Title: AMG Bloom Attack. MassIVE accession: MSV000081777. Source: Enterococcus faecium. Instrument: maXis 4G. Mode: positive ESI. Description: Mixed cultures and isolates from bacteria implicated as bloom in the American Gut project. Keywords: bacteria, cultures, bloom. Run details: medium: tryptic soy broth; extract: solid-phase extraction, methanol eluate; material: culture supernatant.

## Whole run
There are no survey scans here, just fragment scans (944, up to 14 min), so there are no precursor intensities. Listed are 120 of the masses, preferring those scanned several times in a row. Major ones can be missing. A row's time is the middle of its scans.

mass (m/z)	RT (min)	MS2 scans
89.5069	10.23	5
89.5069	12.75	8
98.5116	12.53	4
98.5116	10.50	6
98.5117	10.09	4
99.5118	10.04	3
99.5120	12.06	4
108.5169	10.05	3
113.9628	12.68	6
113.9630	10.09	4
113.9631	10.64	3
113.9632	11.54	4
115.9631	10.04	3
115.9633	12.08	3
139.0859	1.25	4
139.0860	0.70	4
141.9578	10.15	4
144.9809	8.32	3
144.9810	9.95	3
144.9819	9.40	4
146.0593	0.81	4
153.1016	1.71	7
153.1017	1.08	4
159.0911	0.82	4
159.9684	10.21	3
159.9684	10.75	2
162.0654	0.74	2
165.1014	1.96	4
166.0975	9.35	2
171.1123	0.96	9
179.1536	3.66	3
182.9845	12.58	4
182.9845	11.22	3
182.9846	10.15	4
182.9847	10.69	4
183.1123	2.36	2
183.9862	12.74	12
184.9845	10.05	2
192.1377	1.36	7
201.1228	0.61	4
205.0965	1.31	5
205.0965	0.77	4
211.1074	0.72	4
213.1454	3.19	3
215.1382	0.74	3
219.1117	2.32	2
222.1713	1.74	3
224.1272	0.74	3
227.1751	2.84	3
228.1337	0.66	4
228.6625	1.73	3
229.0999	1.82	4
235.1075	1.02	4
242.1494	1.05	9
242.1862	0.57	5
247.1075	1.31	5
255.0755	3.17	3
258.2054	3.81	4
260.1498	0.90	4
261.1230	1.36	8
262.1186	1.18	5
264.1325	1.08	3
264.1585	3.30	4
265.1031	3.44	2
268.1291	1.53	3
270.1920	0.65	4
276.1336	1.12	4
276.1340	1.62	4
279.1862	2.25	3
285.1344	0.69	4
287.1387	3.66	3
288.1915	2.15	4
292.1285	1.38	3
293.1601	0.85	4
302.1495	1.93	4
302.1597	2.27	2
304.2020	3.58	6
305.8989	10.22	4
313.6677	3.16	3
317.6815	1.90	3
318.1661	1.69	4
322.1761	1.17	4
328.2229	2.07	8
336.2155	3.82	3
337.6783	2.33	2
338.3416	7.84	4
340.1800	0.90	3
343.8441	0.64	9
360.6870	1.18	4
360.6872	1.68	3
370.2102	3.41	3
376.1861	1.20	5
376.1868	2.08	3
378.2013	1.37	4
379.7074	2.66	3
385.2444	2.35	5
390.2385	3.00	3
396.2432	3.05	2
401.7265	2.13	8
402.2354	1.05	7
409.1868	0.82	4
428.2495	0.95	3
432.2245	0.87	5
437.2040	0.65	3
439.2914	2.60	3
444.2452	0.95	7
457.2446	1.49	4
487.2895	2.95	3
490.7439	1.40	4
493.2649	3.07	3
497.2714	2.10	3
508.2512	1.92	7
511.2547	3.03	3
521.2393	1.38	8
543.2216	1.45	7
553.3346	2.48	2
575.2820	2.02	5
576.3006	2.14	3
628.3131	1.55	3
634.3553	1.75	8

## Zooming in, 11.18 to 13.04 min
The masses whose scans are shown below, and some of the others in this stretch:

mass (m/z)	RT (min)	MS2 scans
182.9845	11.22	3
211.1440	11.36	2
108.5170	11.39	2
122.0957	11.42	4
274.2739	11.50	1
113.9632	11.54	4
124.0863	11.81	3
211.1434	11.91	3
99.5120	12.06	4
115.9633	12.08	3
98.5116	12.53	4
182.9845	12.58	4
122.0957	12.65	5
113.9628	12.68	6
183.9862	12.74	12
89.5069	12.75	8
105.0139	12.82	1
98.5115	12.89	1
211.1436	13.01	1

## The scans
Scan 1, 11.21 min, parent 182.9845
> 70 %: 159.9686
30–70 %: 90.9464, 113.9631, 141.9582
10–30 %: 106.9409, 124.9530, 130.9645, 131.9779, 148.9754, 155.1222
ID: Reads as inorganic or metal-containing ion. Confidence 0.80.

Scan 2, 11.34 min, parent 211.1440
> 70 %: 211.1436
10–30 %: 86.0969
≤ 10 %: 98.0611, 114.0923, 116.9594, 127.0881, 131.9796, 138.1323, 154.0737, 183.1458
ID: Tentatively Cyclo(proline-leucine), CC(C)CC1NC(=O)C2CCCN2C1=O or a related isomer (C11H18N2O2, [M+H]+).

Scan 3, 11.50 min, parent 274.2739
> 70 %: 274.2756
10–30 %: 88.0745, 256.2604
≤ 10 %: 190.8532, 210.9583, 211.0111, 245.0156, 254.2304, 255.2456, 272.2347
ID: The ion is C16H36NO2+.

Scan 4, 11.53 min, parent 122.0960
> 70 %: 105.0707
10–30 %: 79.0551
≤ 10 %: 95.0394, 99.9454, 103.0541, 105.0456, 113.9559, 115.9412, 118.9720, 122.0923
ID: The ion is C8H12N+. Confidence 0.97. Likely class: Benzene and substituted derivatives. A better scan would help confirm this.
Peak formulas, by exact mass:
- 79.0551: C6H7+ (loss of C2H5N)
- 105.0707: C8H9+ (loss of NH3)

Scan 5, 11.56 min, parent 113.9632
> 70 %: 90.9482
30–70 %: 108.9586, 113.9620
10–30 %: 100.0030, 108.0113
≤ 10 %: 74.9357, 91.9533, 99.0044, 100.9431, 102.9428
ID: Reads as inorganic or metal-containing ion. Confidence 0.80.

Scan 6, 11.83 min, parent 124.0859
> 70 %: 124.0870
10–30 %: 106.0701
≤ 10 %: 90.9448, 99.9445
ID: The ion is C6H10N3+. A better scan would help confirm this.

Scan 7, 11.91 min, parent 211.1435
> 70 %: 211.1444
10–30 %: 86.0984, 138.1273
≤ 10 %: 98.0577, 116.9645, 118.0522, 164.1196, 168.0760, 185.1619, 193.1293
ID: The ion is C11H19N2O2+. A better scan would help confirm this.

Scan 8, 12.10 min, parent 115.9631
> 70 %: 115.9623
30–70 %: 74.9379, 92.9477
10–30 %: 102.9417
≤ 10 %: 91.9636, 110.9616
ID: Reads as inorganic or metal-containing ion. Confidence 0.80.

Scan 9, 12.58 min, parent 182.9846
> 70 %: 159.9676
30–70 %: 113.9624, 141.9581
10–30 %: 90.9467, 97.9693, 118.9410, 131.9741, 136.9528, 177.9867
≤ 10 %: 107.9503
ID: Reads as inorganic or metal-containing ion. Confidence 0.80.

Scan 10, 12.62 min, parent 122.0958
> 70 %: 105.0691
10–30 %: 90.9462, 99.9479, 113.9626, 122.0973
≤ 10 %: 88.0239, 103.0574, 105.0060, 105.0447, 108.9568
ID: The ion is C8H12N+. Confidence 0.96. Likely class: Benzene and substituted derivatives. A better scan would help confirm this.
Peak formulas, by exact mass:
- 105.0691: C8H9+ (loss of NH3)
- 122.0973: precursor

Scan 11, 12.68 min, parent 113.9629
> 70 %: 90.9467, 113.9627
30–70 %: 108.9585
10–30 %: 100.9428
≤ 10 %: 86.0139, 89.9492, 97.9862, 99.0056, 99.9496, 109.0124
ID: Probably not a sample metabolite as such: iron adduct ion, FeC2H4NO+. A better scan would help confirm this. Confidence 0.93.

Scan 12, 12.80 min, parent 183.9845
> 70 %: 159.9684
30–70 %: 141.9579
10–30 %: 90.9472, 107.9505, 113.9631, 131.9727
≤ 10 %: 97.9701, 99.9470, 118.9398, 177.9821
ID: Reads as inorganic or metal-containing ion. Confidence 0.80.

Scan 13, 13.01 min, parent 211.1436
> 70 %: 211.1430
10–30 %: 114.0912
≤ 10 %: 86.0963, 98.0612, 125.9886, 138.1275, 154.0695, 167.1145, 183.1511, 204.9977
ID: [M+H]+ of C11H18N2O2: Cyclo(proline-leucine), CC(C)CC1NC(=O)C2CCCN2C1=O, or an isomer much like it.

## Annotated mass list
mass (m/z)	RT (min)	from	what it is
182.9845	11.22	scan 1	probably an inorganic or metal-containing ion
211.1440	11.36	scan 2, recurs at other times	tentatively Cyclo(proline-leucine) or an isomer, C11H18N2O2 [M+H]+ (perhaps background, or a peak's tail)
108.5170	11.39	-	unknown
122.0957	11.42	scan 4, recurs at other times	probably C8H12N+ (perhaps background, or a peak's tail)
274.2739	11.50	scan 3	probably C16H36NO2+
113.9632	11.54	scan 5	probably an inorganic or metal-containing ion
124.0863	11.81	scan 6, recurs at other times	probably C6H10N3+ (perhaps background, or a peak's tail)
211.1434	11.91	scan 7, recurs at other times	probably C11H19N2O2+ (perhaps background, or a peak's tail)
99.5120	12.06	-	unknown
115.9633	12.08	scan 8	probably an inorganic or metal-containing ion
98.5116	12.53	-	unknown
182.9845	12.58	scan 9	probably an inorganic or metal-containing ion
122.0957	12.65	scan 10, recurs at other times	probably C8H12N+ (perhaps background, or a peak's tail)
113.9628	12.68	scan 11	probably an iron adduct ion
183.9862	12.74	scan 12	probably an inorganic or metal-containing ion
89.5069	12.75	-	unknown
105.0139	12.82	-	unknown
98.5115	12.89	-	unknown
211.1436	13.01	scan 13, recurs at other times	likely Cyclo(proline-leucine) or an isomer, C11H18N2O2 [M+H]+ (perhaps background, or a peak's tail)